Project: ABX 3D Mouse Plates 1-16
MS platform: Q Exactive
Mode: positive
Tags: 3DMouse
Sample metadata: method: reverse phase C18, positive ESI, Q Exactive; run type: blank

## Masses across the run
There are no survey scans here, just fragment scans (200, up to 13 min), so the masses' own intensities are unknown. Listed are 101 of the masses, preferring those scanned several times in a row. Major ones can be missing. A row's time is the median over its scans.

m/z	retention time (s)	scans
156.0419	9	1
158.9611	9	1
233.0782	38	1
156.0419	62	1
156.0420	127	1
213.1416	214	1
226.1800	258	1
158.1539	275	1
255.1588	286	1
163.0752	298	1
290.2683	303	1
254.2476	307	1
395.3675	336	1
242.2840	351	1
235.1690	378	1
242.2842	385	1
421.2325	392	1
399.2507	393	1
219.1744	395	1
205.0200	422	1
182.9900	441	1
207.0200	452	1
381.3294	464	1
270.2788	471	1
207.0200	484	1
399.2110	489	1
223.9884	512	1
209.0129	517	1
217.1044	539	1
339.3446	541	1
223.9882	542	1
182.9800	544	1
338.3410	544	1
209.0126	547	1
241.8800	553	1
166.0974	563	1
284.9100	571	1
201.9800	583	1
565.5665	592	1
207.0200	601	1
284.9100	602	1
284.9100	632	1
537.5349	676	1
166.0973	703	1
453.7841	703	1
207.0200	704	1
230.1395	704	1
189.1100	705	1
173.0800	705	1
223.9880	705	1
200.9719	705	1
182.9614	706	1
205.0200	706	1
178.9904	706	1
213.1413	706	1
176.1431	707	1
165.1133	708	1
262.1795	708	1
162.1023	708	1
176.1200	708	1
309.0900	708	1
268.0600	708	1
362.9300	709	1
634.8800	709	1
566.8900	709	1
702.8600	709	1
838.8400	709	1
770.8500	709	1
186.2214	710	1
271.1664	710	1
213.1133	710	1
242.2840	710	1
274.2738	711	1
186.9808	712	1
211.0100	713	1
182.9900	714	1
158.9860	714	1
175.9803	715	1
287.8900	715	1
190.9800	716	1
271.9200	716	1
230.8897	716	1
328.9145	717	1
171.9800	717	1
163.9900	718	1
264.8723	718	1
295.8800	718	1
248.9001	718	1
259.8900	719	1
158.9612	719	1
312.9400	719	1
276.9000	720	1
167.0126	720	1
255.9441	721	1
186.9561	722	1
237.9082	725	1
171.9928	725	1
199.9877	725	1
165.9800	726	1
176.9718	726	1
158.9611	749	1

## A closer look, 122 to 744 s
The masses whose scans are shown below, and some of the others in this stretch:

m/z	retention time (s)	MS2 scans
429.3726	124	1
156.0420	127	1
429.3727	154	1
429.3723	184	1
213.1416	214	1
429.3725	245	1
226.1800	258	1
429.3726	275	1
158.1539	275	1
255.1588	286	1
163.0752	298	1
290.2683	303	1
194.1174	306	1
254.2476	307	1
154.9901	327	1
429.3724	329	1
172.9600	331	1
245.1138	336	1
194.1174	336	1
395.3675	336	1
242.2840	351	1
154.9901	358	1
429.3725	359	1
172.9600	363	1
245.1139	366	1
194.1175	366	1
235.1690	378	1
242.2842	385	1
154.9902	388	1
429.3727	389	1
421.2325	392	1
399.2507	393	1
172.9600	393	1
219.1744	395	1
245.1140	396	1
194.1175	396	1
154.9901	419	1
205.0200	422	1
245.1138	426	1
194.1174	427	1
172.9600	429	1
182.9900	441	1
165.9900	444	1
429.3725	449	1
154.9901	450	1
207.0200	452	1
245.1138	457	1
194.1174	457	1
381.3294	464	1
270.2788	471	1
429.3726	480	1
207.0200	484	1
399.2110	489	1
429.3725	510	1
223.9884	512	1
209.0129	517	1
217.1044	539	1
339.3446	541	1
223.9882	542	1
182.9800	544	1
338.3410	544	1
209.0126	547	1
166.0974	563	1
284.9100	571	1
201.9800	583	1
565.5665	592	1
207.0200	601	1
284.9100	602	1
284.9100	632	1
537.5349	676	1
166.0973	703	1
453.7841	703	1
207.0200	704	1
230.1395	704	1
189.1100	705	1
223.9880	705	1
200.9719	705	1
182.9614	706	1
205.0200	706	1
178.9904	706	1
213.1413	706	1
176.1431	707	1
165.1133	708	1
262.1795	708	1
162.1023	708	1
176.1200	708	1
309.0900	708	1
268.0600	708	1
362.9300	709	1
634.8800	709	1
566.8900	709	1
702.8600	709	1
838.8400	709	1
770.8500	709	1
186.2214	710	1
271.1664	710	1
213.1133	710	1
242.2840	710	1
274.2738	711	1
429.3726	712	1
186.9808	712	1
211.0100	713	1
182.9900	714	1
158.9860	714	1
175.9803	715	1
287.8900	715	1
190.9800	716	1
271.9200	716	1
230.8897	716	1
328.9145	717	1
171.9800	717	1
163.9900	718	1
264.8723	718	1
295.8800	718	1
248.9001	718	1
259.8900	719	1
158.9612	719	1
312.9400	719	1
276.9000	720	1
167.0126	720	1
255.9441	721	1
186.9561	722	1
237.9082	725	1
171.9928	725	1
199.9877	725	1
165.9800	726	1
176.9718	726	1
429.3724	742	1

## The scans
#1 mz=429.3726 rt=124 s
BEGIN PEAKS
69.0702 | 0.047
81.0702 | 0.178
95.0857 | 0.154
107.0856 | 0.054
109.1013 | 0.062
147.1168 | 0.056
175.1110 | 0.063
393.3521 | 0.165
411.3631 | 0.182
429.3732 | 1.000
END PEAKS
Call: Tentatively CCC(CCC(C)C1CCC2C3C(=O)C=C4CC(O)CCC4(C)C3CCC12C)C(C)C or a related isomer (C29H48O2, [M+H]+). Likely class: Steroids and steroid derivatives.
Peaks: 429.3732 = C29H49O2+ precursor | 411.3631 = C29H47O+ loss of H2O | 393.3521 = C29H45+ loss of 2 H2O | 175.1110 = C12H15O+ | 147.1168 = C11H15+ | 109.1013 = C8H13+ | 107.0856 = C8H11+ | 95.0857 = C7H11+ | 81.0702 = C6H9+ | 69.0702 = C5H9+
Candidates for C29H48O2 [M+H]+, with the chance of each: CCC(CCC(C)C1CCC2C3C(=O)C=C4CC(O)CCC4(C)C3CCC12C)C(C)C, p=27% | Stigmastane-3,6-dione, CCC(CCC(C)C1CCC2C3CC(=O)C4CC(=O)CCC4(C)C3CCC12C)C(C)C, p=8% | CCC(CCC(C)C1CCC2C3C(C=O)=C4CC(O)CCC4(C)C3CCC12C)C(C)C, p=4% | CCC(CCC(C)C1CCC2C3C(=O)C(=O)C4CCCCC4(C)C3CCC12C)C(C)C, p=3% | other, p=58%

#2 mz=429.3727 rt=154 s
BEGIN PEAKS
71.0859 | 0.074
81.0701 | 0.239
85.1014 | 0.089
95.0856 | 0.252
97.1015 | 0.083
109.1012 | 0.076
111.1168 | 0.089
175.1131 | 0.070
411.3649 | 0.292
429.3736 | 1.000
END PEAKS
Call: Best ion formula, uncertain: C29H49O2+. This spectrum alone may not be enough to confirm it.
Peaks: 429.3736 = C29H49O2+ precursor | 111.1168 = C8H15+ | 109.1012 = C8H13+ | 97.1015 = C7H13+ | 95.0856 = C7H11+ | 85.1014 = C6H13+ | 81.0701 = C6H9+ | 71.0859 = C5H11+
Candidates for C29H48O2 [M+H]+, with the chance of each: CCC(CCC(C)C1CCC2C3C(=O)C=C4CC(O)CCC4(C)C3CCC12C)C(C)C, p=20% | CCC(CCC(C)C1CCC2C3C(C=O)=C4CC(O)CCC4(C)C3CCC12C)C(C)C, p=4% | CC(C)CCCC(C)C1CCC2(C)C3C(=O)CC4C(C)C(O)CCC45CC35CCC12C, p=4% | CC(C)C(C)CCCC(C)C1CCC2C3CC=C4CC(=O)C(O)CC4(C)C3CCC12C, p=3% | other, p=69%

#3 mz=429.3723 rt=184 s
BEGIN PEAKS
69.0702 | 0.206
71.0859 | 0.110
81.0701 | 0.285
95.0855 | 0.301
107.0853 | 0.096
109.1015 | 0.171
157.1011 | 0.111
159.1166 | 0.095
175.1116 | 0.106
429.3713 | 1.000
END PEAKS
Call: Tentatively CCC(CCC(C)C1CCC2C3C(=O)C=C4CC(O)CCC4(C)C3CCC12C)C(C)C or a related isomer (C29H48O2, [M+H]+). Likely class: Steroids and steroid derivatives.
Peaks: 429.3713 = C29H49O2+ precursor | 175.1116 = C12H15O+ | 159.1166 = C12H15+ | 157.1011 = C12H13+ | 109.1015 = C8H13+ | 107.0853 = C8H11+ | 95.0855 = C7H11+ | 81.0701 = C6H9+ | 71.0859 = C5H11+ | 69.0702 = C5H9+
Candidates for C29H48O2 [M+H]+, with the chance of each: CCC(CCC(C)C1CCC2C3C(=O)C=C4CC(O)CCC4(C)C3CCC12C)C(C)C, p=27% | Stigmastane-3,6-dione, CCC(CCC(C)C1CCC2C3CC(=O)C4CC(=O)CCC4(C)C3CCC12C)C(C)C, p=8% | CCC(CCC(C)C1CCC2C3C(C=O)=C4CC(O)CCC4(C)C3CCC12C)C(C)C, p=4% | CCC(CCC(C)C1CCC2C3C(=O)C(=O)C4CCCCC4(C)C3CCC12C)C(C)C, p=3% | other, p=58%

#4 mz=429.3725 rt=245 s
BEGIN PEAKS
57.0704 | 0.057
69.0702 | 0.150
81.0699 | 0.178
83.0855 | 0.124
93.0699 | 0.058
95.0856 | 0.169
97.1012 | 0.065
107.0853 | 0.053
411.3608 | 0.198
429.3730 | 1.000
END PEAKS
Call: Tentatively CCC(CCC(C)C1CCC2C3C(=O)C=C4CC(O)CCC4(C)C3CCC12C)C(C)C or a related isomer (C29H48O2, [M+H]+). Likely class: Steroids and steroid derivatives.
Peaks: 429.3730 = C29H49O2+ precursor | 411.3608 = C29H47O+ loss of H2O | 107.0853 = C8H11+ | 97.1012 = C7H13+ | 95.0856 = C7H11+ | 93.0699 = C7H9+ | 83.0855 = C6H11+ | 81.0699 = C6H9+ | 69.0702 = C5H9+ | 57.0704 = C4H9+
Candidates for C29H48O2 [M+H]+, with the chance of each: CCC(CCC(C)C1CCC2C3C(=O)C=C4CC(O)CCC4(C)C3CCC12C)C(C)C, p=27% | Stigmastane-3,6-dione, CCC(CCC(C)C1CCC2C3CC(=O)C4CC(=O)CCC4(C)C3CCC12C)C(C)C, p=8% | CCC(CCC(C)C1CCC2C3C(C=O)=C4CC(O)CCC4(C)C3CCC12C)C(C)C, p=4% | CCC(CCC(C)C1CCC2C3C(=O)C(=O)C4CCCCC4(C)C3CCC12C)C(C)C, p=3% | other, p=58%

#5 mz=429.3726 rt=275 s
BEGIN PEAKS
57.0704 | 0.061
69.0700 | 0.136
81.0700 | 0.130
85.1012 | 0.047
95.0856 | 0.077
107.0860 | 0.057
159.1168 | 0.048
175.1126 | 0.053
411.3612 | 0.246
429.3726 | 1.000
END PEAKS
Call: Tentatively CCC(CCC(C)C1CCC2C3C(=O)C=C4CC(O)CCC4(C)C3CCC12C)C(C)C or a related isomer (C29H48O2, [M+H]+). Likely class: Steroids and steroid derivatives.
Peaks: 429.3726 = C29H49O2+ precursor | 411.3612 = C29H47O+ loss of H2O | 175.1126 = C12H15O+ | 159.1168 = C12H15+ | 107.0860 = C8H11+ | 95.0856 = C7H11+ | 85.1012 = C6H13+ | 81.0700 = C6H9+ | 69.0700 = C5H9+ | 57.0704 = C4H9+
Candidates for C29H48O2 [M+H]+, with the chance of each: CCC(CCC(C)C1CCC2C3C(=O)C=C4CC(O)CCC4(C)C3CCC12C)C(C)C, p=27% | Stigmastane-3,6-dione, CCC(CCC(C)C1CCC2C3CC(=O)C4CC(=O)CCC4(C)C3CCC12C)C(C)C, p=8% | CCC(CCC(C)C1CCC2C3C(C=O)=C4CC(O)CCC4(C)C3CCC12C)C(C)C, p=4% | CCC(CCC(C)C1CCC2C3C(=O)C(=O)C4CCCCC4(C)C3CCC12C)C(C)C, p=3% | other, p=58%

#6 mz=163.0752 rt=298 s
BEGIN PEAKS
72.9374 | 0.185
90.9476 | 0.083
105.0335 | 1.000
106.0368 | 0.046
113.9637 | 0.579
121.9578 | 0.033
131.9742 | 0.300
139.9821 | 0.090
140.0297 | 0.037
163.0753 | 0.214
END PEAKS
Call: The ion is C10H11O2+.

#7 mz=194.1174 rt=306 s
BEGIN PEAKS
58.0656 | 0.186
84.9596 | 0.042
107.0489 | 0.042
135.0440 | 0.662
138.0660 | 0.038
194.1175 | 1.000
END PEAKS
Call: The ion is C11H16NO2+. This scan alone may not settle the call.
Peaks: 194.1175 = C11H16NO2+ precursor | 135.0440 = C8H7O2+ loss of C3H9N | 107.0489 = C7H7O+ loss of C4H9NO | 58.0656 = C3H8N+

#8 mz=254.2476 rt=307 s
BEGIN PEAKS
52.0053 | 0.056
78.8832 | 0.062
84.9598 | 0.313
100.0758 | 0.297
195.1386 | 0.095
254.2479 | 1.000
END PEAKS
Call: Best ion formula, uncertain: C16H32NO+.

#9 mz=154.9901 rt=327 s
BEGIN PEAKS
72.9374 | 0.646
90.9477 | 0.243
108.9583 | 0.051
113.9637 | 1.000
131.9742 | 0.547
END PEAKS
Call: Likely inorganic or metal-containing ion.

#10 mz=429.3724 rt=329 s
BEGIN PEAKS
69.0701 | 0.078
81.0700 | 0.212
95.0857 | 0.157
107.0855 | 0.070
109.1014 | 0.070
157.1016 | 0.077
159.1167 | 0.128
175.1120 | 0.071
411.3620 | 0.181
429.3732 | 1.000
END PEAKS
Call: Tentatively CCC(CCC(C)C1CCC2C3C(=O)C=C4CC(O)CCC4(C)C3CCC12C)C(C)C or a related isomer (C29H48O2, [M+H]+). Likely class: Steroids and steroid derivatives.
Peaks: 429.3732 = C29H49O2+ precursor | 411.3620 = C29H47O+ loss of H2O | 175.1120 = C12H15O+ | 159.1167 = C12H15+ | 157.1016 = C12H13+ | 109.1014 = C8H13+ | 107.0855 = C8H11+ | 95.0857 = C7H11+ | 81.0700 = C6H9+ | 69.0701 = C5H9+
Candidates for C29H48O2 [M+H]+, with the chance of each: CCC(CCC(C)C1CCC2C3C(=O)C=C4CC(O)CCC4(C)C3CCC12C)C(C)C, p=27% | Stigmastane-3,6-dione, CCC(CCC(C)C1CCC2C3CC(=O)C4CC(=O)CCC4(C)C3CCC12C)C(C)C, p=8% | CCC(CCC(C)C1CCC2C3C(C=O)=C4CC(O)CCC4(C)C3CCC12C)C(C)C, p=4% | CCC(CCC(C)C1CCC2C3C(=O)C(=O)C4CCCCC4(C)C3CCC12C)C(C)C, p=3% | other, p=58%

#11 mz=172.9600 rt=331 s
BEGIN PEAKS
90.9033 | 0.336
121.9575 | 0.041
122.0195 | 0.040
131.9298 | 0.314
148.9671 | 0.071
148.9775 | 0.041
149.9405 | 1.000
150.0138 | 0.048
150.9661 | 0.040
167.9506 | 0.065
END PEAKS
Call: Likely inorganic or metal-containing ion.

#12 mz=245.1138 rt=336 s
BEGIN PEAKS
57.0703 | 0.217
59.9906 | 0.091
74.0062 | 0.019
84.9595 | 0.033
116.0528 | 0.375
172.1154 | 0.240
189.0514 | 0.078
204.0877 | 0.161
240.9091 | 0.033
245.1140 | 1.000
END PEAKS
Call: Best ion formula, uncertain: C11H21N2S2+.
Peaks: 245.1140 = C11H21N2S2+ precursor | 204.0877 = C9H18NS2+ loss of C2H3N | 189.0514 = C7H13N2S2+ loss of C4H8 | 172.1154 = C9H18NS+ loss of C2H3NS | 116.0528 = C5H10NS+ | 74.0062 = C2H4NS+ | 59.9906 = CH2NS+ | 57.0703 = C4H9+

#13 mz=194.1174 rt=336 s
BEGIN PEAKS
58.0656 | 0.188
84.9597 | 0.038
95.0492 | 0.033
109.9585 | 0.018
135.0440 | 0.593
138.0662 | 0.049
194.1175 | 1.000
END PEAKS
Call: Tentatively (4-carboxyphenyl)methyl-trimethylazanium, C[N+](C)(C)Cc1ccc(C(=O)O)cc1 (C11H16NO2, [M]+). This scan alone may not settle the call.
Peaks: 194.1175 = C11H16NO2+ precursor | 135.0440 = C8H7O2+ loss of C3H9N | 95.0492 = C6H7O+ loss of C5H9NO | 58.0656 = C3H8N+
Candidates for C11H16NO2 [M]+, with the chance of each: (4-carboxyphenyl)methyl-trimethylazanium, C[N+](C)(C)Cc1ccc(C(=O)O)cc1, p=62% | (3-carboxyphenyl)methyl-trimethylazanium, C[N+](C)(C)Cc1cccc(C(=O)O)c1, p=3% | other, p=35%

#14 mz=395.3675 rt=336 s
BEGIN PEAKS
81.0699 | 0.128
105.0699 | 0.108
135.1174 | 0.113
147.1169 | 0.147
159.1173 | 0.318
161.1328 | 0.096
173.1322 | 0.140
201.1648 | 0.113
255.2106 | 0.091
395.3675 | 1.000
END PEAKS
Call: Best ion formula, uncertain: C29H47+. Likely class: Steroids and steroid derivatives.
Peaks: 395.3675 = C29H47+ precursor | 255.2106 = C19H27+ | 201.1648 = C15H21+ | 173.1322 = C13H17+ | 161.1328 = C12H17+ | 159.1173 = C12H15+ | 147.1169 = C11H15+ | 135.1174 = C10H15+ | 105.0699 = C8H9+ | 81.0699 = C6H9+

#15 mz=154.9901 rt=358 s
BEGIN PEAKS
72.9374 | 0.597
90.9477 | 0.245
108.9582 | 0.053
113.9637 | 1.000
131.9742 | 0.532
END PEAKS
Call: Likely inorganic or metal-containing ion.

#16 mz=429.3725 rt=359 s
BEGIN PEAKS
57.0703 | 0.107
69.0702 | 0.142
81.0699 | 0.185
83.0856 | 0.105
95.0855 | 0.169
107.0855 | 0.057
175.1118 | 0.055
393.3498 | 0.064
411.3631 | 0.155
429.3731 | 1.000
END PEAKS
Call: Tentatively CCC(CCC(C)C1CCC2C3C(=O)C=C4CC(O)CCC4(C)C3CCC12C)C(C)C or a related isomer (C29H48O2, [M+H]+). Likely class: Steroids and steroid derivatives.
Peaks: 429.3731 = C29H49O2+ precursor | 411.3631 = C29H47O+ loss of H2O | 175.1118 = C12H15O+ | 107.0855 = C8H11+ | 95.0855 = C7H11+ | 83.0856 = C6H11+ | 81.0699 = C6H9+ | 69.0702 = C5H9+ | 57.0703 = C4H9+
Candidates for C29H48O2 [M+H]+, with the chance of each: CCC(CCC(C)C1CCC2C3C(=O)C=C4CC(O)CCC4(C)C3CCC12C)C(C)C, p=27% | Stigmastane-3,6-dione, CCC(CCC(C)C1CCC2C3CC(=O)C4CC(=O)CCC4(C)C3CCC12C)C(C)C, p=8% | CCC(CCC(C)C1CCC2C3C(C=O)=C4CC(O)CCC4(C)C3CCC12C)C(C)C, p=4% | CCC(CCC(C)C1CCC2C3C(=O)C(=O)C4CCCCC4(C)C3CCC12C)C(C)C, p=3% | other, p=58%

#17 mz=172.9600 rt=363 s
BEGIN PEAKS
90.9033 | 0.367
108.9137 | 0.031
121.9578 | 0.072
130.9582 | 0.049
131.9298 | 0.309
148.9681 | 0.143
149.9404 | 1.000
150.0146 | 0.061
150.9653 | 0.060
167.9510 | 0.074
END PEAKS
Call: Likely inorganic or metal-containing ion.

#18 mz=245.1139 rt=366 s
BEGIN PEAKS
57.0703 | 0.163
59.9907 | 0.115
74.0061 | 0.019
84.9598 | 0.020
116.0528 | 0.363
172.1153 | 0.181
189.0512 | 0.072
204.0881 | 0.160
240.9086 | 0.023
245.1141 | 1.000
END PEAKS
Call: Best ion formula, uncertain: C11H21N2S2+.
Peaks: 245.1141 = C11H21N2S2+ precursor | 204.0881 = C9H18NS2+ loss of C2H3N | 189.0512 = C7H13N2S2+ loss of C4H8 | 172.1153 = C9H18NS+ loss of C2H3NS | 116.0528 = C5H10NS+ | 74.0061 = C2H4NS+ | 59.9907 = CH2NS+ | 57.0703 = C4H9+

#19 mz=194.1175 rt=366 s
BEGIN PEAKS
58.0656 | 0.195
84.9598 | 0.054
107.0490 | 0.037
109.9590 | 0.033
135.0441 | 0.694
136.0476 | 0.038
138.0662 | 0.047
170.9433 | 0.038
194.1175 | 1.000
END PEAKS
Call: Tentatively (4-carboxyphenyl)methyl-trimethylazanium, C[N+](C)(C)Cc1ccc(C(=O)O)cc1 (C11H16NO2, [M]+).
Peaks: 194.1175 = C11H16NO2+ precursor | 135.0441 = C8H7O2+ loss of C3H9N | 107.0490 = C7H7O+ loss of C4H9NO | 58.0656 = C3H8N+
Candidates for C11H16NO2 [M]+, with the chance of each: (4-carboxyphenyl)methyl-trimethylazanium, C[N+](C)(C)Cc1ccc(C(=O)O)cc1, p=56% | (3-carboxyphenyl)methyl-trimethylazanium, C[N+](C)(C)Cc1cccc(C(=O)O)c1, p=6% | other, p=38%

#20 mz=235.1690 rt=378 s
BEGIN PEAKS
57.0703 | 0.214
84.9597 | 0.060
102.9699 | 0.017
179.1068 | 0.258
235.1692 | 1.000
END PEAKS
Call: C15H23O2+; most likely C15H22O2 as [M+H]+. No structure assigned.
Peaks: 235.1692 = C15H23O2+ precursor | 179.1068 = C11H15O2+ loss of C4H8 | 57.0703 = C4H9+
Candidates for C15H22O2 [M+H]+, with the chance of each: 3,5-Ditert-butyl-4-hydroxybenzaldehyde, CC(C)(C)c1cc(C=O)cc(C(C)(C)C)c1O, p=37% | 3,5-Di-tert-butylsalicylaldehyde, CC(C)(C)c1cc(C=O)c(O)c(C(C)(C)C)c1, p=9% | 2-methylpropyl 4-tert-butylbenzoate, CC(C)COC(=O)c1ccc(C(C)(C)C)cc1, p=3% | other, p=51%

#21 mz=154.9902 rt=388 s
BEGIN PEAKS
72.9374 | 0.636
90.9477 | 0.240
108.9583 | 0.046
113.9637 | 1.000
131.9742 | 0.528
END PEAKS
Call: Likely inorganic or metal-containing ion.

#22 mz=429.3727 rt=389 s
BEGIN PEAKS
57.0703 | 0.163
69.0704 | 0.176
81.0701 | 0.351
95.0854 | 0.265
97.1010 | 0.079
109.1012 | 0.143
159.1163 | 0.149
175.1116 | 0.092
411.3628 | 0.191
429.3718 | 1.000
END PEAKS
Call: Tentatively CCC(CCC(C)C1CCC2C3C(=O)C=C4CC(O)CCC4(C)C3CCC12C)C(C)C or a related isomer (C29H48O2, [M+H]+). Likely class: Steroids and steroid derivatives.
Peaks: 429.3718 = C29H49O2+ precursor | 411.3628 = C29H47O+ loss of H2O | 175.1116 = C12H15O+ | 159.1163 = C12H15+ | 109.1012 = C8H13+ | 97.1010 = C7H13+ | 95.0854 = C7H11+ | 81.0701 = C6H9+ | 69.0704 = C5H9+ | 57.0703 = C4H9+
Candidates for C29H48O2 [M+H]+, with the chance of each: CCC(CCC(C)C1CCC2C3C(=O)C=C4CC(O)CCC4(C)C3CCC12C)C(C)C, p=27% | Stigmastane-3,6-dione, CCC(CCC(C)C1CCC2C3CC(=O)C4CC(=O)CCC4(C)C3CCC12C)C(C)C, p=8% | CCC(CCC(C)C1CCC2C3C(C=O)=C4CC(O)CCC4(C)C3CCC12C)C(C)C, p=4% | CCC(CCC(C)C1CCC2C3C(=O)C(=O)C4CCCCC4(C)C3CCC12C)C(C)C, p=3% | other, p=58%

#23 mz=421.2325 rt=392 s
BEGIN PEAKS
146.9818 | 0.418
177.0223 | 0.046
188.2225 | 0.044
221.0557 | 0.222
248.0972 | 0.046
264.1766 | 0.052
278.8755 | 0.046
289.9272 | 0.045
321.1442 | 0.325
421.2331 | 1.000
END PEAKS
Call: Tentatively Tri(butoxyethyl)phosphate, CCCCOCCOP(=O)(OCCOCCCC)OCCOCCCC (C18H39O7P, [M+Na]+). Likely class: Organic phosphoric acids and derivatives.
Peaks: 421.2331 = C18H39NaO7P+ precursor | 321.1442 = C12H27NaO6P+ | 221.0557 = C6H15NaO5P+ | 146.9818 = C2H5NaO4P+
Candidates for C18H39O7P [M+Na]+, with the chance of each: Tri(butoxyethyl)phosphate, CCCCOCCOP(=O)(OCCOCCCC)OCCOCCCC, p=71% | other, p=29%

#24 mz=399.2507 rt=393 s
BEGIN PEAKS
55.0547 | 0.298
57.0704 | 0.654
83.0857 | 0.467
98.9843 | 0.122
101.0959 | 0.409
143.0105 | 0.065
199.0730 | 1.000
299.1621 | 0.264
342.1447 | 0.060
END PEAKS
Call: Elutes with scan 23, and the two masses fit one molecule, C18H39O7P, as [M+Na]+ there and [M+H]+ here. [M+H]+ of C18H39O7P: Tri(butoxyethyl)phosphate, CCCCOCCOP(=O)(OCCOCCCC)OCCOCCCC. Likely class: Organic phosphoric acids and derivatives.
Peaks: 299.1621 = C12H28O6P+ (piece *OP(=O)(OCCOCCCC)OCCOCCCC) | 199.0730 = C6H16O5P+ | 143.0105 = C2H8O5P+ | 101.0959 = C6H13O+ (piece *CCOCCCC) | 98.9843 = H4O4P+ | 83.0857 = C6H11+ | 57.0704 = C4H9+ (piece *CCCC) | 55.0547 = C4H7+
Candidates for C18H39O7P [M+H]+, with the chance of each: Tri(butoxyethyl)phosphate, CCCCOCCOP(=O)(OCCOCCCC)OCCOCCCC, p=97% | other, p=3%

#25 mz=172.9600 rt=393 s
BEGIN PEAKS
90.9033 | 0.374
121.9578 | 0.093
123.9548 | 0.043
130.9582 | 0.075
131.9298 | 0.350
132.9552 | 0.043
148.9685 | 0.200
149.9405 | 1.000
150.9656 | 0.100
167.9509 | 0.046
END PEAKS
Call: Likely inorganic or metal-containing ion.

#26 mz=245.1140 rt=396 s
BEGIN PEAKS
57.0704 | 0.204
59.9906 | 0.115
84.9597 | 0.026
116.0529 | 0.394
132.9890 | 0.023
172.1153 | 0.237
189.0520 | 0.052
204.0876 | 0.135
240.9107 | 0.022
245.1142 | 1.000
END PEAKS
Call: Best ion formula, uncertain: C11H21N2S2+.
Peaks: 245.1142 = C11H21N2S2+ precursor | 204.0876 = C9H18NS2+ loss of C2H3N | 189.0520 = C7H13N2S2+ loss of C4H8 | 172.1153 = C9H18NS+ loss of C2H3NS | 132.9890 = C3H5N2S2+ | 116.0529 = C5H10NS+ | 59.9906 = CH2NS+ | 57.0704 = C4H9+

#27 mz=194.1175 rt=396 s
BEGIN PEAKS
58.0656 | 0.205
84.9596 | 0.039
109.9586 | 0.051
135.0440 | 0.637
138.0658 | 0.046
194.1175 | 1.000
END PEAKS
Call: Tentatively (4-carboxyphenyl)methyl-trimethylazanium, C[N+](C)(C)Cc1ccc(C(=O)O)cc1 (C11H16NO2, [M]+).
Peaks: 194.1175 = C11H16NO2+ precursor | 135.0440 = C8H7O2+ loss of C3H9N | 58.0656 = C3H8N+
Candidates for C11H16NO2 [M]+, with the chance of each: (4-carboxyphenyl)methyl-trimethylazanium, C[N+](C)(C)Cc1ccc(C(=O)O)cc1, p=57% | (3-carboxyphenyl)methyl-trimethylazanium, C[N+](C)(C)Cc1cccc(C(=O)O)c1, p=6% | other, p=37%

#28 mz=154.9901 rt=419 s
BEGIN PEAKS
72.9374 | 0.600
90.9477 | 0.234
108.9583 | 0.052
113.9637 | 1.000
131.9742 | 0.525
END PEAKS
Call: Likely inorganic or metal-containing ion.

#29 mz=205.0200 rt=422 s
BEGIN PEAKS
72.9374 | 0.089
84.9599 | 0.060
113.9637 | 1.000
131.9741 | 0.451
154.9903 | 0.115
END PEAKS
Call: Likely inorganic or metal-containing ion.

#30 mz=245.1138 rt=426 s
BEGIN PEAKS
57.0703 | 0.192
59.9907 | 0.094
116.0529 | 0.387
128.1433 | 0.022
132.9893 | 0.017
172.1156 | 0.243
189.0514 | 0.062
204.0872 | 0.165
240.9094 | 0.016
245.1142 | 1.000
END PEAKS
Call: Best ion formula, uncertain: C11H21N2S2+.
Peaks: 245.1142 = C11H21N2S2+ precursor | 204.0872 = C9H18NS2+ loss of C2H3N | 189.0514 = C7H13N2S2+ loss of C4H8 | 172.1156 = C9H18NS+ loss of C2H3NS | 132.9893 = C3H5N2S2+ | 128.1433 = C8H18N+ | 116.0529 = C5H10NS+ | 59.9907 = CH2NS+ | 57.0703 = C4H9+

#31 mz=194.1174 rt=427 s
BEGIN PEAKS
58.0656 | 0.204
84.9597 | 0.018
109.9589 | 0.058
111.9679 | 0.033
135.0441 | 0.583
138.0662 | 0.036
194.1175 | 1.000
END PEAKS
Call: The ion is C11H16NO2+. This scan alone may not settle the call.
Peaks: 194.1175 = C11H16NO2+ precursor | 135.0441 = C8H7O2+ loss of C3H9N | 58.0656 = C3H8N+
Candidates for C11H16NO2 [M]+, with the chance of each: (4-carboxyphenyl)methyl-trimethylazanium, C[N+](C)(C)Cc1ccc(C(=O)O)cc1, p=47% | (3-carboxyphenyl)methyl-trimethylazanium, C[N+](C)(C)Cc1cccc(C(=O)O)c1, p=4% | other, p=49%

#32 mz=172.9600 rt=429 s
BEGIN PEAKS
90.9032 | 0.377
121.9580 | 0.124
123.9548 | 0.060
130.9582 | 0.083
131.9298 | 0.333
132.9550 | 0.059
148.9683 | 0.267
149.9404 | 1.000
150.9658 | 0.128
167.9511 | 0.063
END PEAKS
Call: Likely inorganic or metal-containing ion.

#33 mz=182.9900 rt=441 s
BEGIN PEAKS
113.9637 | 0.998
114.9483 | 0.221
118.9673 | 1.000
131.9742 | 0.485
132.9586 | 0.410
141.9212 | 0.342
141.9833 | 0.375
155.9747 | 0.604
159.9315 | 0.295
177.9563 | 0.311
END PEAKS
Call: Likely inorganic or metal-containing ion.

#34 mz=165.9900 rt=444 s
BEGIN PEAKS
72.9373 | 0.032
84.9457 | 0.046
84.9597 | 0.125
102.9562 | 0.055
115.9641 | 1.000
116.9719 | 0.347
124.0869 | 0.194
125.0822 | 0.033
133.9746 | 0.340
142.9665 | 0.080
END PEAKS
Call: Likely inorganic or metal-containing ion.

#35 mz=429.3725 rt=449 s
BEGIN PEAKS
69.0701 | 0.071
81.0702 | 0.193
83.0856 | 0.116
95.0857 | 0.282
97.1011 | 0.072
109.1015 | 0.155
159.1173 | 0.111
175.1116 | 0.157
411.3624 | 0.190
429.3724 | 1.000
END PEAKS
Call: Tentatively CCC(CCC(C)C1CCC2C3C(=O)C=C4CC(O)CCC4(C)C3CCC12C)C(C)C or a related isomer (C29H48O2, [M+H]+). Likely class: Steroids and steroid derivatives.
Peaks: 429.3724 = C29H49O2+ precursor | 411.3624 = C29H47O+ loss of H2O | 175.1116 = C12H15O+ | 159.1173 = C12H15+ | 109.1015 = C8H13+ | 97.1011 = C7H13+ | 95.0857 = C7H11+ | 83.0856 = C6H11+ | 81.0702 = C6H9+ | 69.0701 = C5H9+
Candidates for C29H48O2 [M+H]+, with the chance of each: CCC(CCC(C)C1CCC2C3C(=O)C=C4CC(O)CCC4(C)C3CCC12C)C(C)C, p=27% | Stigmastane-3,6-dione, CCC(CCC(C)C1CCC2C3CC(=O)C4CC(=O)CCC4(C)C3CCC12C)C(C)C, p=8% | CCC(CCC(C)C1CCC2C3C(C=O)=C4CC(O)CCC4(C)C3CCC12C)C(C)C, p=4% | CCC(CCC(C)C1CCC2C3C(=O)C(=O)C4CCCCC4(C)C3CCC12C)C(C)C, p=3% | other, p=58%

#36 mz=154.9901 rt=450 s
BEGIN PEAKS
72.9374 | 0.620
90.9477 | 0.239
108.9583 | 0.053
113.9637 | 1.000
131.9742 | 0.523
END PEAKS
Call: Likely inorganic or metal-containing ion.

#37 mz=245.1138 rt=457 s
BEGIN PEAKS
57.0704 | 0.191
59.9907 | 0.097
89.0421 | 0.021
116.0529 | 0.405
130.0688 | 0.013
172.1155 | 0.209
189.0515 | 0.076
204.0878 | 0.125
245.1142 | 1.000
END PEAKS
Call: Best ion formula, uncertain: C11H21N2S2+.
Peaks: 245.1142 = C11H21N2S2+ precursor | 204.0878 = C9H18NS2+ loss of C2H3N | 189.0515 = C7H13N2S2+ loss of C4H8 | 172.1155 = C9H18NS+ loss of C2H3NS | 116.0529 = C5H10NS+ | 89.0421 = C4H9S+ | 59.9907 = CH2NS+ | 57.0704 = C4H9+

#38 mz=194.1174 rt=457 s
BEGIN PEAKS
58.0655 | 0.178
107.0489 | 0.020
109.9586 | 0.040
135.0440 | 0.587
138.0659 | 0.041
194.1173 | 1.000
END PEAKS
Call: Tentatively (4-carboxyphenyl)methyl-trimethylazanium, C[N+](C)(C)Cc1ccc(C(=O)O)cc1 (C11H16NO2, [M]+).
Peaks: 194.1173 = C11H16NO2+ precursor | 135.0440 = C8H7O2+ loss of C3H9N | 58.0655 = C3H8N+
Candidates for C11H16NO2 [M]+, with the chance of each: (4-carboxyphenyl)methyl-trimethylazanium, C[N+](C)(C)Cc1ccc(C(=O)O)cc1, p=57% | (3-carboxyphenyl)methyl-trimethylazanium, C[N+](C)(C)Cc1cccc(C(=O)O)c1, p=6% | other, p=37%

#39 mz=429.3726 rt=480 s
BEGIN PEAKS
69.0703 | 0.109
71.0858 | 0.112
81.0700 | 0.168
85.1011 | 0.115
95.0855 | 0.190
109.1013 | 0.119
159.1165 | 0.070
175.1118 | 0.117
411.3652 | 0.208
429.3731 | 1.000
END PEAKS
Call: The ion is C29H49O2+. Likely class: Steroids and steroid derivatives.
Peaks: 429.3731 = C29H49O2+ precursor | 175.1118 = C12H15O+ | 159.1165 = C12H15+ | 109.1013 = C8H13+ | 95.0855 = C7H11+ | 85.1011 = C6H13+ | 81.0700 = C6H9+ | 71.0858 = C5H11+ | 69.0703 = C5H9+

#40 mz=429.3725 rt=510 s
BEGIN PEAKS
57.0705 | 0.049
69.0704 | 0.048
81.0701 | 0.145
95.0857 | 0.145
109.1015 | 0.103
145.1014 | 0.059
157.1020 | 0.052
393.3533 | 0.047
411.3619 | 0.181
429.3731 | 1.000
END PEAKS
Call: Tentatively CCC(CCC(C)C1CCC2C3C(=O)C=C4CC(O)CCC4(C)C3CCC12C)C(C)C or a related isomer (C29H48O2, [M+H]+). Likely class: Steroids and steroid derivatives.
Peaks: 429.3731 = C29H49O2+ precursor | 411.3619 = C29H47O+ loss of H2O | 393.3533 = C29H45+ loss of 2 H2O | 157.1020 = C12H13+ | 145.1014 = C11H13+ | 109.1015 = C8H13+ | 95.0857 = C7H11+ | 81.0701 = C6H9+ | 69.0704 = C5H9+ | 57.0705 = C4H9+
Candidates for C29H48O2 [M+H]+, with the chance of each: CCC(CCC(C)C1CCC2C3C(=O)C=C4CC(O)CCC4(C)C3CCC12C)C(C)C, p=27% | Stigmastane-3,6-dione, CCC(CCC(C)C1CCC2C3CC(=O)C4CC(=O)CCC4(C)C3CCC12C)C(C)C, p=8% | CCC(CCC(C)C1CCC2C3C(C=O)=C4CC(O)CCC4(C)C3CCC12C)C(C)C, p=4% | CCC(CCC(C)C1CCC2C3C(=O)C(=O)C4CCCCC4(C)C3CCC12C)C(C)C, p=3% | other, p=58%

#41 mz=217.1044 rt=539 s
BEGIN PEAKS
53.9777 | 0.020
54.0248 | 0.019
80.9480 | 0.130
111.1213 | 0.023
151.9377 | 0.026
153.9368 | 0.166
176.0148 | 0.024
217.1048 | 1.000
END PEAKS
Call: Likely inorganic or metal-containing ion.

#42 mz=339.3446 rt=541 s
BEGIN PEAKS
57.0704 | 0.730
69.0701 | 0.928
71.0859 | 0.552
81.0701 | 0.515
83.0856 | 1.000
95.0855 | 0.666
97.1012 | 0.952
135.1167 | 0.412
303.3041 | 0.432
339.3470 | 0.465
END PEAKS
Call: Tentatively the lipid FA 22:1 amide (C22H43NO, [M+H]+). What was isolated is the M+1 isotope of that ion.

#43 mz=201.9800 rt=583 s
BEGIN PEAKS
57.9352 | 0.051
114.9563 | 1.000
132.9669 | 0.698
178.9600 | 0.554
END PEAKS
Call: Likely inorganic or metal-containing ion.

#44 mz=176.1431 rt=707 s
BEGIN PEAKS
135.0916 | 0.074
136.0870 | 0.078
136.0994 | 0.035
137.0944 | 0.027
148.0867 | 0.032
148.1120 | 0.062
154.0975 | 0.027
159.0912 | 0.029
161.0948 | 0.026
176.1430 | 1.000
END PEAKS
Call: Best ion formula, uncertain: C12H18N+.

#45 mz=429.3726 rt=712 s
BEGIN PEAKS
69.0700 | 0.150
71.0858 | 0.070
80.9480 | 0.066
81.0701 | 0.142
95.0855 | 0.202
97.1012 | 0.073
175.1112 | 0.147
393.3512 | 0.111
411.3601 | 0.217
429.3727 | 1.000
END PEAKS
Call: The ion is C29H49O2+. Likely class: Steroids and steroid derivatives.
Peaks: 429.3727 = C29H49O2+ precursor | 393.3512 = C29H45+ loss of 2 H2O | 175.1112 = C12H15O+ | 97.1012 = C7H13+ | 95.0855 = C7H11+ | 81.0701 = C6H9+ | 71.0858 = C5H11+ | 69.0700 = C5H9+

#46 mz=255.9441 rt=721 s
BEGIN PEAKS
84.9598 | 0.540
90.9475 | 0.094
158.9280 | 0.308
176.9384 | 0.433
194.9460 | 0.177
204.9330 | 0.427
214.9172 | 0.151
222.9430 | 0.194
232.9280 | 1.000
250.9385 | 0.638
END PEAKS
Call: Likely inorganic or metal-containing ion.

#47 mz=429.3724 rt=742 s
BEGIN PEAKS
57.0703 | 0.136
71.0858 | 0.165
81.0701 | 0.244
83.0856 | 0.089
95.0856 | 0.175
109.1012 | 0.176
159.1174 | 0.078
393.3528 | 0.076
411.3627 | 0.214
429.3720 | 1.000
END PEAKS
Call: C29H49O2+; most likely C29H48O2 as [M+H]+. No structure assigned.
Peaks: 429.3720 = C29H49O2+ precursor | 411.3627 = C29H47O+ loss of H2O | 393.3528 = C29H45+ loss of 2 H2O | 159.1174 = C12H15+ | 109.1012 = C8H13+ | 95.0856 = C7H11+ | 83.0856 = C6H11+ | 81.0701 = C6H9+ | 71.0858 = C5H11+ | 57.0703 = C4H9+
Candidates for C29H48O2 [M+H]+, with the chance of each: CCC(CCC(C)C1CCC2C3C(=O)C=C4CC(O)CCC4(C)C3CCC12C)C(C)C, p=26% | Stigmastane-3,6-dione, CCC(CCC(C)C1CCC2C3CC(=O)C4CC(=O)CCC4(C)C3CCC12C)C(C)C, p=8% | CCC(CCC(C)C1CCC2C3C(C=O)=C4CC(O)CCC4(C)C3CCC12C)C(C)C, p=4% | CCC(CCC(C)C1CCC2C3C(=O)C(=O)C4CCCCC4(C)C3CCC12C)C(C)C, p=3% | other, p=59%

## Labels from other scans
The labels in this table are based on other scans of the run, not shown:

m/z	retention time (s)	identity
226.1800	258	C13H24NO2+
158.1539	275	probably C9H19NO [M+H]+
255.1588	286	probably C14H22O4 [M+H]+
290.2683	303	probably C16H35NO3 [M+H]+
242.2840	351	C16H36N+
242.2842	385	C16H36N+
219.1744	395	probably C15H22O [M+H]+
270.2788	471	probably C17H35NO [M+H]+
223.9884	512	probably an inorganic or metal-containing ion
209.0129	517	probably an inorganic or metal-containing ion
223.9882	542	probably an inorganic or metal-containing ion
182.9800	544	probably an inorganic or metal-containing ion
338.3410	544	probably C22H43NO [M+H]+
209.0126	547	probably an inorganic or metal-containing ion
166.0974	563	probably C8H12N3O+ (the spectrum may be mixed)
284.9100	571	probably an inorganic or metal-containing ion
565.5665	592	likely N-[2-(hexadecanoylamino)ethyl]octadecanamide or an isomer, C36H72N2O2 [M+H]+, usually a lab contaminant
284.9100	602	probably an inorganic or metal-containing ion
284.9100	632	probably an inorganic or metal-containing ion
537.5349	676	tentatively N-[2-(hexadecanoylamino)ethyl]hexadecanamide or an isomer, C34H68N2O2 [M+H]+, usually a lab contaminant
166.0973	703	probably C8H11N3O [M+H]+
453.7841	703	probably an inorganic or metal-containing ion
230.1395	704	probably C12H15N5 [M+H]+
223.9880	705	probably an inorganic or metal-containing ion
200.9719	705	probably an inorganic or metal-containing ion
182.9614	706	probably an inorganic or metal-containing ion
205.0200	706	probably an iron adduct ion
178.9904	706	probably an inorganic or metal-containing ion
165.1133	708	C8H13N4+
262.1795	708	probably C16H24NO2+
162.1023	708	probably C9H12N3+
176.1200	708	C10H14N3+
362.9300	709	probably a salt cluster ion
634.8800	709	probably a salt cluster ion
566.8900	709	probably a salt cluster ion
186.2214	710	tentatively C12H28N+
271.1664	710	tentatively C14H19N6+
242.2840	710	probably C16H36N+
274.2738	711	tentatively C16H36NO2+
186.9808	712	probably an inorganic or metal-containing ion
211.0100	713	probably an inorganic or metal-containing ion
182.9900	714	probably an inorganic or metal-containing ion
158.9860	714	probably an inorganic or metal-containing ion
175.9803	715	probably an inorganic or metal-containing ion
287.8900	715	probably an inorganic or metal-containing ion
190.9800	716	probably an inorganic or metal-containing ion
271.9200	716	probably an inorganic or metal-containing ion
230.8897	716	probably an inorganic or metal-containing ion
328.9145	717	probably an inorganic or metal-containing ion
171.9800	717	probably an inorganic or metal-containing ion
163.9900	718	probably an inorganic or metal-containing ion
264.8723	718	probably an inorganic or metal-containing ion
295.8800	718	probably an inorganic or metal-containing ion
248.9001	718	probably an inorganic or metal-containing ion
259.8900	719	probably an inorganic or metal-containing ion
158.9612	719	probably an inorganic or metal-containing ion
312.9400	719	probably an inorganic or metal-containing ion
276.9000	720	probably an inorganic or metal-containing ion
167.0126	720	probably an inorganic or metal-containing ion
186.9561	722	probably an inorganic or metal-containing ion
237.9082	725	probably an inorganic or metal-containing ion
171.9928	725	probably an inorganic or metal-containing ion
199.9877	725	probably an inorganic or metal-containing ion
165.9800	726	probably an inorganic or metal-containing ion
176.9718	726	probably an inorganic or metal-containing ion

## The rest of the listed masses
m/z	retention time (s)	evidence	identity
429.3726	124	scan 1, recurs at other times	tentatively CCC(CCC(C)C1CCC2C3C(=O)C=C4CC(O)CCC4(C)C3CCC12C)C(C)C or an isomer, C29H48O2 [M+H]+ (perhaps background, or a peak's tail)
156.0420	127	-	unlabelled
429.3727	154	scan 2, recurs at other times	tentatively C29H49O2+ (perhaps background, or a peak's tail)
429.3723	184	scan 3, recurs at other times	tentatively CCC(CCC(C)C1CCC2C3C(=O)C=C4CC(O)CCC4(C)C3CCC12C)C(C)C or an isomer, C29H48O2 [M+H]+ (perhaps background, or a peak's tail)
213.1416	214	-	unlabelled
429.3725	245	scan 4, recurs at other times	tentatively CCC(CCC(C)C1CCC2C3C(=O)C=C4CC(O)CCC4(C)C3CCC12C)C(C)C or an isomer, C29H48O2 [M+H]+ (perhaps background, or a peak's tail)
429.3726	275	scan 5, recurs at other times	tentatively CCC(CCC(C)C1CCC2C3C(=O)C=C4CC(O)CCC4(C)C3CCC12C)C(C)C or an isomer, C29H48O2 [M+H]+ (perhaps background, or a peak's tail)
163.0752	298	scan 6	probably C10H11O2+
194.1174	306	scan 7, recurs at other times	probably C11H16NO2+ (perhaps background, or a peak's tail)
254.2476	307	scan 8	tentatively C16H32NO+
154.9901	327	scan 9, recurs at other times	probably an inorganic or metal-containing ion (perhaps background, or a peak's tail)
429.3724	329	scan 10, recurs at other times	tentatively CCC(CCC(C)C1CCC2C3C(=O)C=C4CC(O)CCC4(C)C3CCC12C)C(C)C or an isomer, C29H48O2 [M+H]+ (perhaps background, or a peak's tail)
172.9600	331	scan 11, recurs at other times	probably an inorganic or metal-containing ion (perhaps background, or a peak's tail)
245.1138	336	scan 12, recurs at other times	tentatively C11H21N2S2+ (perhaps background, or a peak's tail)
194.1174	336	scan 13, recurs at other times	tentatively (4-carboxyphenyl)methyl-trimethylazanium, C11H16NO2 [M]+, usually a lab contaminant (perhaps background, or a peak's tail)
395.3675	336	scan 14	tentatively C29H47+
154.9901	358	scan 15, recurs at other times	probably an inorganic or metal-containing ion (perhaps background, or a peak's tail)
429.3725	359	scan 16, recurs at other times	tentatively CCC(CCC(C)C1CCC2C3C(=O)C=C4CC(O)CCC4(C)C3CCC12C)C(C)C or an isomer, C29H48O2 [M+H]+ (perhaps background, or a peak's tail)
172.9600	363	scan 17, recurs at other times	probably an inorganic or metal-containing ion (perhaps background, or a peak's tail)
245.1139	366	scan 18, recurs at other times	tentatively C11H21N2S2+ (perhaps background, or a peak's tail)
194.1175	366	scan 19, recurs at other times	tentatively (4-carboxyphenyl)methyl-trimethylazanium, C11H16NO2 [M]+, usually a lab contaminant (perhaps background, or a peak's tail)
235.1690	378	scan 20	probably C15H22O2 [M+H]+
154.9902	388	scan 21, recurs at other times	probably an inorganic or metal-containing ion (perhaps background, or a peak's tail)
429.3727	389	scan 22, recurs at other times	tentatively CCC(CCC(C)C1CCC2C3C(=O)C=C4CC(O)CCC4(C)C3CCC12C)C(C)C or an isomer, C29H48O2 [M+H]+ (perhaps background, or a peak's tail)
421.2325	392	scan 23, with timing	probably [M+Na]+ of the molecule that gives 399.2507 (Tri(butoxyethyl)phosphate), usually a lab contaminant
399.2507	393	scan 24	Tri(butoxyethyl)phosphate, C18H39O7P [M+H]+, usually a lab contaminant
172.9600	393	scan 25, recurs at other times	probably an inorganic or metal-containing ion (perhaps background, or a peak's tail)
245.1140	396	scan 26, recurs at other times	tentatively C11H21N2S2+ (perhaps background, or a peak's tail)
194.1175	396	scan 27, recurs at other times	tentatively (4-carboxyphenyl)methyl-trimethylazanium, C11H16NO2 [M]+, usually a lab contaminant (perhaps background, or a peak's tail)
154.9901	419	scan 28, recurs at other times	probably an inorganic or metal-containing ion (perhaps background, or a peak's tail)
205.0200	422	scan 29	probably an inorganic or metal-containing ion
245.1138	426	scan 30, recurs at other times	tentatively C11H21N2S2+ (perhaps background, or a peak's tail)
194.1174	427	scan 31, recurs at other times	probably C11H16NO2+ (perhaps background, or a peak's tail)
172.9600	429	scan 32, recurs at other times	probably an inorganic or metal-containing ion (perhaps background, or a peak's tail)
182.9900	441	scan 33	probably an inorganic or metal-containing ion
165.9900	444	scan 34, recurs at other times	probably an inorganic or metal-containing ion (perhaps background, or a peak's tail)
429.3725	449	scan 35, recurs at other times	tentatively CCC(CCC(C)C1CCC2C3C(=O)C=C4CC(O)CCC4(C)C3CCC12C)C(C)C or an isomer, C29H48O2 [M+H]+ (perhaps background, or a peak's tail)
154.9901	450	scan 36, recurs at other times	probably an inorganic or metal-containing ion (perhaps background, or a peak's tail)
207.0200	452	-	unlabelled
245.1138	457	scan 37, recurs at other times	tentatively C11H21N2S2+ (perhaps background, or a peak's tail)
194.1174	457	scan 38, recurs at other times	tentatively (4-carboxyphenyl)methyl-trimethylazanium, C11H16NO2 [M]+, usually a lab contaminant (perhaps background, or a peak's tail)
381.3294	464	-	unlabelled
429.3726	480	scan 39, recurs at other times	C29H49O2+ (perhaps background, or a peak's tail)
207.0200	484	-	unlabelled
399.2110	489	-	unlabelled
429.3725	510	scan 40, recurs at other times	tentatively CCC(CCC(C)C1CCC2C3C(=O)C=C4CC(O)CCC4(C)C3CCC12C)C(C)C or an isomer, C29H48O2 [M+H]+ (perhaps background, or a peak's tail)
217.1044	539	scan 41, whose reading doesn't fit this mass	unlabelled
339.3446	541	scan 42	perhaps an isotope peak of C22H44NO+
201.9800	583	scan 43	probably an inorganic or metal-containing ion
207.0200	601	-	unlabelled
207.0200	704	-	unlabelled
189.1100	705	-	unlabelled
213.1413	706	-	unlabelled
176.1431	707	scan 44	tentatively C12H18N+
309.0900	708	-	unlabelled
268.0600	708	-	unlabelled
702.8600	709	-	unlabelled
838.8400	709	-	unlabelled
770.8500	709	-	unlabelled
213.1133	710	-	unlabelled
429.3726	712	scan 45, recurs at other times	C29H49O2+ (perhaps background, or a peak's tail)
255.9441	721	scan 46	probably an inorganic or metal-containing ion
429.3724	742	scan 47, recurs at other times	probably C29H48O2 [M+H]+ (perhaps background, or a peak's tail)

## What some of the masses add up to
- At 393 s, 2 masses probably come from one molecule, Tri(butoxyethyl)phosphate (C18H39O7P), usually a lab contaminant: 399.2507 [M+H]+ and 421.2325 [M+Na]+.